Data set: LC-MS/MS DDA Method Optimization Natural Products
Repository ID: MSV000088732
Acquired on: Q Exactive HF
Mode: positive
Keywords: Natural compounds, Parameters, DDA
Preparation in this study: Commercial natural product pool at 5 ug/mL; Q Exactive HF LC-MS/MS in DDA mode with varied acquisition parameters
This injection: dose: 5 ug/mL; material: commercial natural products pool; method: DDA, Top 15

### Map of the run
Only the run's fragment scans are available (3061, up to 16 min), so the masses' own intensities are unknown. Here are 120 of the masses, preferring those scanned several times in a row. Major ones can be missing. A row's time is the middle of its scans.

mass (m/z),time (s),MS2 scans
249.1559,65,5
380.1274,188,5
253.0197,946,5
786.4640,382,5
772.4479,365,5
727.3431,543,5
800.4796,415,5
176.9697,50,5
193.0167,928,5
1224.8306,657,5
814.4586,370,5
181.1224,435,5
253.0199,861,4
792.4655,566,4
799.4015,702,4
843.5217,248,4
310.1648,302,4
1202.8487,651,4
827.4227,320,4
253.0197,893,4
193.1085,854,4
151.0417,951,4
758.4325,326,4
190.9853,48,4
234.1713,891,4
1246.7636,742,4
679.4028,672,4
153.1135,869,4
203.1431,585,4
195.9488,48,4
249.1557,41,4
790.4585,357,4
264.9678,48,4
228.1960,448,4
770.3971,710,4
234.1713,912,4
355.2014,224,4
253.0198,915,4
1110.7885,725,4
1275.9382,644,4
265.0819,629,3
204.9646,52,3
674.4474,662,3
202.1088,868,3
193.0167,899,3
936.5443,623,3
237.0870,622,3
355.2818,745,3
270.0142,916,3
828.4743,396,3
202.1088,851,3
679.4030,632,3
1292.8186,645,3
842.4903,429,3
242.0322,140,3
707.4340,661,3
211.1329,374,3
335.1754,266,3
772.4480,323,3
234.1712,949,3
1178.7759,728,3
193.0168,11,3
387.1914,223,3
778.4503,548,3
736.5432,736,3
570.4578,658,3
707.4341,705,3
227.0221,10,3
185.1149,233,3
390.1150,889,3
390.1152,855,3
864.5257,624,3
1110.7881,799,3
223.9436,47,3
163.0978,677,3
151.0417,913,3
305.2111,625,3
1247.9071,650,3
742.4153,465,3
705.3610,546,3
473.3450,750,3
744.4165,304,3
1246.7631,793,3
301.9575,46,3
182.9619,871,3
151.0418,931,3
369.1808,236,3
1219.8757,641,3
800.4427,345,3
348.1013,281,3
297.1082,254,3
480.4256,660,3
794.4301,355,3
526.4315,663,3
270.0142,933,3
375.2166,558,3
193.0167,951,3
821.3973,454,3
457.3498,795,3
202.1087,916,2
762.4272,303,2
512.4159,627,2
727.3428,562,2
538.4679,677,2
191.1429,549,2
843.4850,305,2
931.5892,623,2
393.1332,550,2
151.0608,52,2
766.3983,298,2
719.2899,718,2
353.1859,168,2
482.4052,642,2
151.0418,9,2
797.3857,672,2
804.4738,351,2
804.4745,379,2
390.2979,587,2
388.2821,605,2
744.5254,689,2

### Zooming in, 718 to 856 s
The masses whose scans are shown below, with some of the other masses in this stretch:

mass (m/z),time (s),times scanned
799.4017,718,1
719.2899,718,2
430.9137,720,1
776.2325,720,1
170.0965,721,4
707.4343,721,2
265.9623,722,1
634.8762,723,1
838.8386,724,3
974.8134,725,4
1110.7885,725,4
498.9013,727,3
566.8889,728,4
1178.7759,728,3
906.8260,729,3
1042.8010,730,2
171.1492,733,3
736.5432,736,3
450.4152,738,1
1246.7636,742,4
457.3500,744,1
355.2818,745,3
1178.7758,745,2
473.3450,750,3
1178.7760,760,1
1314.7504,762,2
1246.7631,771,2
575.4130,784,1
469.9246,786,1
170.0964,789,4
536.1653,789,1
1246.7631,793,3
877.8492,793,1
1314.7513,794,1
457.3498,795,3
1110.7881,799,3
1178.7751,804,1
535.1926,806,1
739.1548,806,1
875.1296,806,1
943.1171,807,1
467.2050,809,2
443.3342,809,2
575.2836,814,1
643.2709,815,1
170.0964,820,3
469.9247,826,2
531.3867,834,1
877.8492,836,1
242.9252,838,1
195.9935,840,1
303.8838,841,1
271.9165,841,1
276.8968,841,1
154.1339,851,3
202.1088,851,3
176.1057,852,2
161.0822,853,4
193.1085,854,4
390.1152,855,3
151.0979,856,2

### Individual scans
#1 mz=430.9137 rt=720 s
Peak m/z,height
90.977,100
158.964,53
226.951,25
Reads as salt cluster ion. Estimated probability 0.84.

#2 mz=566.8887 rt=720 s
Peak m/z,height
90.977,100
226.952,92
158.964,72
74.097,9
Reads as salt cluster ion. Estimated probability 0.80.

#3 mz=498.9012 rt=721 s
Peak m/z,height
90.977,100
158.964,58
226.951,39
Reads as salt cluster ion. Estimated probability 0.96.

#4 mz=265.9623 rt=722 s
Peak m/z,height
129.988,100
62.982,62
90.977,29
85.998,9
Reads as inorganic or metal-containing ion. Estimated probability 0.80.

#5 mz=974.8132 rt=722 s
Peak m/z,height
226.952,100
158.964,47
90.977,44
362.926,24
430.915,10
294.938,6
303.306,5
Reads as salt cluster ion. Estimated probability 0.88.

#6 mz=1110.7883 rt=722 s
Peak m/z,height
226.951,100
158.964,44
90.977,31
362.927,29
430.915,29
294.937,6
Reads as salt cluster ion. Estimated probability 0.89.

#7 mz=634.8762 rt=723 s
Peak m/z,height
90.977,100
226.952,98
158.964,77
Reads as salt cluster ion. Estimated probability 0.80.

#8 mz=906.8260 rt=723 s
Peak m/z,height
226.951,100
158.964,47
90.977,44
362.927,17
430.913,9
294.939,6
Reads as salt cluster ion. A better scan would help confirm this. Estimated probability 0.88.

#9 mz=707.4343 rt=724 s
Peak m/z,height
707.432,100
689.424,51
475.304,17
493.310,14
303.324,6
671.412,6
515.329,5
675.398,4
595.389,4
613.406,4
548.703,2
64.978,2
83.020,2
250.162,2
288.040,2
[M+Na]+ of C37H64O11; a weak lead is CCC1(C2CCC(CC)(C3OC(C4OC(O)(CO)C(C)CC4C)CC3C)O2)CCC2(CC(O)C(C)C(C(C)C(OC)C(C)C(=O)O)O2)O1 or something close to it. Estimated probability 0.50. Likely class: Fatty Acyls. A better scan would help confirm this.
Ranked candidates for C37H64O11 [M+Na]+: CCC1(C2CCC(CC)(C3OC(C4OC(O)(CO)C(C)CC4C)CC3C)O2)CCC2(CC(O)C(C)C(C(C)C(OC)C(C)C(=O)O)O2)O1 (0.11); CCC1(C2OC(C3OC(O)(CO)C(C)CC3C)CC2C)CCC(C2(C)CCC3(CC(O)C(C)C(C(C)C(CCCC(=O)O)OC)O3)O2)O1 (0.06); CCC1(O)OC(C2CC(C)C(C3(CC)CCC(C4(C)CCC5(CC(O)C(C)C(C(C)C(OC)C(C)C(=O)O)O5)O4)O3)O2)C(C)C(O)C1C (in silico) (0.04); something else (0.79)
Annotated peaks: m/z 707.432 C37H64NaO11+ (precursor); m/z 689.424 C37H62NaO10+ (loss of H2O); m/z 475.304 C26H44NaO6+

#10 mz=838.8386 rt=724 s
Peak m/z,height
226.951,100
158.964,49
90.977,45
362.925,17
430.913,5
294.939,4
Reads as salt cluster ion. A better scan would help confirm this. Estimated probability 0.88.

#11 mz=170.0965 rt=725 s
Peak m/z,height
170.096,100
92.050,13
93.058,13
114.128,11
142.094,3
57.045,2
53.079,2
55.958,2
The ion is C12H12N+. Estimated probability 0.98. Likely class: Benzene and substituted derivatives. A better scan would help confirm this.
Annotated peaks: m/z 170.096 C12H12N+ (precursor); m/z 93.058 C6H7N+•; m/z 92.050 C6H6N+ (loss of C6H6)

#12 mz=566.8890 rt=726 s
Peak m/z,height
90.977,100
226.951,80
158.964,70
Reads as salt cluster ion. Estimated probability 0.80.

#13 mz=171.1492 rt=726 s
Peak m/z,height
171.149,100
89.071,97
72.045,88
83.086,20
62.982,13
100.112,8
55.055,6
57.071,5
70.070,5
Ion C9H19N2O+, likely [M+H]+ of C9H18N2O; structure open. Estimated probability 0.90.
Ranked candidates for C9H18N2O [M+H]+: 3-Cyclohexyl-1,1-dimethylurea, CN(C)C(=O)NC1CCCCC1 (0.15); something else (0.85)
Annotated peaks: m/z 171.149 C9H19N2O+ (precursor); m/z 100.112 C6H14N+ (loss of C3H5NO); m/z 89.071 C3H9N2O+ (loss of C6H10); m/z 83.086 C6H11+ (loss of C3H8N2O); m/z 72.045 C3H6NO+ (loss of C6H13N); m/z 57.071 C4H9+; m/z 55.055 C4H7+

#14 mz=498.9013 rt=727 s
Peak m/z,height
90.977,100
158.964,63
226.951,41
Reads as salt cluster ion. Estimated probability 0.96.

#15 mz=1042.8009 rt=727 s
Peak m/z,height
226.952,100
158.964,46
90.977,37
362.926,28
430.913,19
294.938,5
Reads as salt cluster ion. Estimated probability 0.90.

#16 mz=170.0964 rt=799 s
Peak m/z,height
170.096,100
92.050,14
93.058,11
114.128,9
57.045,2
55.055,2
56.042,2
The ion is C12H12N+. Estimated probability 1.00. Likely class: Benzene and substituted derivatives.
Annotated peaks: m/z 170.096 C12H12N+ (precursor); m/z 93.058 C6H7N+•; m/z 92.050 C6H6N+ (loss of C6H6); m/z 55.055 C4H7+

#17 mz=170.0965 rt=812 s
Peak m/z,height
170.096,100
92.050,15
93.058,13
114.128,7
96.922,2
The ion is C12H12N+. Estimated probability 1.00. Likely class: Benzene and substituted derivatives.
Annotated peaks: m/z 170.096 C12H12N+ (precursor); m/z 93.058 C6H7N+•; m/z 92.050 C6H6N+ (loss of C6H6)

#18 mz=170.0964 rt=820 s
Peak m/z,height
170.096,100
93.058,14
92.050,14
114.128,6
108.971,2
The ion is C12H12N+. Estimated probability 1.00. Likely class: Benzene and substituted derivatives.
Annotated peaks: m/z 170.096 C12H12N+ (precursor); m/z 93.058 C6H7N+•; m/z 92.050 C6H6N+ (loss of C6H6)

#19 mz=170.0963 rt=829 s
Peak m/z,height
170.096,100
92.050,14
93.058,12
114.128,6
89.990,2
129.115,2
The ion is C12H12N+. Estimated probability 1.00. Likely class: Benzene and substituted derivatives.
Annotated peaks: m/z 170.096 C12H12N+ (precursor); m/z 93.058 C6H7N+•; m/z 92.050 C6H6N+ (loss of C6H6)

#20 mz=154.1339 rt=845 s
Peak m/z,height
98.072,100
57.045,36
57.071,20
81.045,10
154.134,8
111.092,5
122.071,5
Ion C8H16N3+, likely [M+H]+ of C8H15N3; structure open. Estimated probability 0.93.
Annotated peaks: m/z 154.134 C8H16N3+ (precursor); m/z 111.092 C6H11N2+ (loss of C2H5N); m/z 98.072 C4H8N3+ (loss of C4H8); m/z 81.045 C4H5N2+ (loss of C4H11N); m/z 57.071 C4H9+ (loss of C4H7N3); m/z 57.045 C2H5N2+ (loss of C6H11N)

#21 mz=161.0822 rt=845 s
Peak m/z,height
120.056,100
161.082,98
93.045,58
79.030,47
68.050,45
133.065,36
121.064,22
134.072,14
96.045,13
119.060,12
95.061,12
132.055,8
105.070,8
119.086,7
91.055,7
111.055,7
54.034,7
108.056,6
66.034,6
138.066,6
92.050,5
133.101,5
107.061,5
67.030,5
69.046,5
The ion is C8H9N4+. Estimated probability 1.00.
Annotated peaks: m/z 161.082 C8H9N4+ (precursor); m/z 134.072 C7H8N3+ (loss of HCN); m/z 132.055 C7H6N3+ (loss of CH3N); m/z 121.064 C6H7N3+•; m/z 120.056 C6H6N3+ (loss of C2H3N); m/z 119.060 C7H7N2+ (loss of CH2N2); m/z 108.056 C5H6N3+ (loss of C3H3N); m/z 107.061 C6H7N2+ (loss of C2H2N2); m/z 95.061 C5H7N2+ (loss of C3H2N2); m/z 93.045 C5H5N2+ (loss of C3H4N2); m/z 92.050 C6H6N+ (loss of C2H3N3); m/z 79.030 C4H3N2+ (loss of C4H6N2); m/z 69.046 C3H5N2+ (loss of C5H4N2); m/z 68.050 C4H6N+ (loss of C4H3N3); m/z 67.030 C3H3N2+ (loss of C5H6N2); m/z 66.034 C4H4N+ (loss of C4H5N3); m/z 54.034 C3H4N+

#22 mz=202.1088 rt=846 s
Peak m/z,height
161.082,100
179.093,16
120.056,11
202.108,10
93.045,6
The ion is C10H12N5+. Estimated probability 0.99.
Annotated peaks: m/z 202.108 C10H12N5+ (precursor); m/z 161.082 C8H9N4+ (loss of C2H3N); m/z 120.056 C6H6N3+ (loss of C4H6N2); m/z 93.045 C5H5N2+

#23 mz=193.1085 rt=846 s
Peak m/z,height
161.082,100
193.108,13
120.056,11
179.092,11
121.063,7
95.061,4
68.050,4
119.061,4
The ion is C9H13N4O+. Estimated probability 1.00.
Annotated peaks: m/z 193.108 C9H13N4O+ (precursor); m/z 179.092 C8H11N4O+ (loss of CH2); m/z 161.082 C8H9N4+ (loss of CH4O); m/z 120.056 C6H6N3+ (loss of C3H7NO); m/z 119.061 C7H7N2+ (loss of C2H6N2O); m/z 95.061 C5H7N2+ (loss of C4H6N2O); m/z 68.050 C4H6N+

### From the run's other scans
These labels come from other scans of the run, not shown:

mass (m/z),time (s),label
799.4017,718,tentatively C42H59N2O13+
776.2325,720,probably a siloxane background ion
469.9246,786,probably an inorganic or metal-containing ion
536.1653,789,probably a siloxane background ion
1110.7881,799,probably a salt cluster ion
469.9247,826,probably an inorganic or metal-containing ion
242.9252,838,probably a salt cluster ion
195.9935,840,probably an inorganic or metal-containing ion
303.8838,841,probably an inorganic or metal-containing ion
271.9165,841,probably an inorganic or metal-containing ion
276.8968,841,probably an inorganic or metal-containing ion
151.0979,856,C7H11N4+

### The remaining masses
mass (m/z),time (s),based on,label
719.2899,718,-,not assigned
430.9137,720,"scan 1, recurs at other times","probably a salt cluster ion (perhaps background, or a peak's tail)"
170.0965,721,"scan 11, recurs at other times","probably C12H12N+ (perhaps background, or a peak's tail)"
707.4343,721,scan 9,"tentatively CCC1(C2CCC(CC)(C3OC(C4OC(O)(CO)C(C)CC4C)CC3C)O2)CCC2(CC(O)C(C)C(C(C)C(OC)C(C)C(=O)O)O2)O1 or an isomer, C37H64O11 [M+Na]+"
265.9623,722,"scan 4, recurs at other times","probably an inorganic or metal-containing ion (perhaps background, or a peak's tail)"
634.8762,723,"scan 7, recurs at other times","probably a salt cluster ion (perhaps background, or a peak's tail)"
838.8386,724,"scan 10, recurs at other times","probably a salt cluster ion (perhaps background, or a peak's tail)"
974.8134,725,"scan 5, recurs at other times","probably a salt cluster ion (perhaps background, or a peak's tail)"
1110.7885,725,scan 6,probably a salt cluster ion
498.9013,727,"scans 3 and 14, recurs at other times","probably a salt cluster ion (perhaps background, or a peak's tail)"
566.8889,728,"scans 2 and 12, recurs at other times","probably a salt cluster ion (perhaps background, or a peak's tail)"
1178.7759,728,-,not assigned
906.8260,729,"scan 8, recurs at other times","probably a salt cluster ion (perhaps background, or a peak's tail)"
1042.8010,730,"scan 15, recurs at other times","probably a salt cluster ion (perhaps background, or a peak's tail)"
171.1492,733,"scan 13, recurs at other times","probably C9H18N2O [M+H]+ (perhaps background, or a peak's tail)"
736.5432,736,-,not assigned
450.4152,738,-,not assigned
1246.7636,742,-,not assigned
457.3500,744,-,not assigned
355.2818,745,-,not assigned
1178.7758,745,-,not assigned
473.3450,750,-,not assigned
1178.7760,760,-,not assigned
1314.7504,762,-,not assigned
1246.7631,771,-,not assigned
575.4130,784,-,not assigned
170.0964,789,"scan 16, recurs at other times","C12H12N+ (perhaps background, or a peak's tail)"
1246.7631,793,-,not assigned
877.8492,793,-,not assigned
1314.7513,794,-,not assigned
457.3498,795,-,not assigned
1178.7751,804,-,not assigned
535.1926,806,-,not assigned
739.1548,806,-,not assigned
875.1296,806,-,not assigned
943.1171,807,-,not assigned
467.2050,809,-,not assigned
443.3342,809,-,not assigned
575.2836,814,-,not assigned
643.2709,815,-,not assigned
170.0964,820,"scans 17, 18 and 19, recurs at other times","C12H12N+ (perhaps background, or a peak's tail)"
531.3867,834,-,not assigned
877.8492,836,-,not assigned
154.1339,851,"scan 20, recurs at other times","probably C8H15N3 [M+H]+ (perhaps background, or a peak's tail)"
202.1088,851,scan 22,C10H12N5+
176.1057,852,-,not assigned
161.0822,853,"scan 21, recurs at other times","C8H9N4+ (perhaps background, or a peak's tail)"
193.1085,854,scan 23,C9H13N4O+
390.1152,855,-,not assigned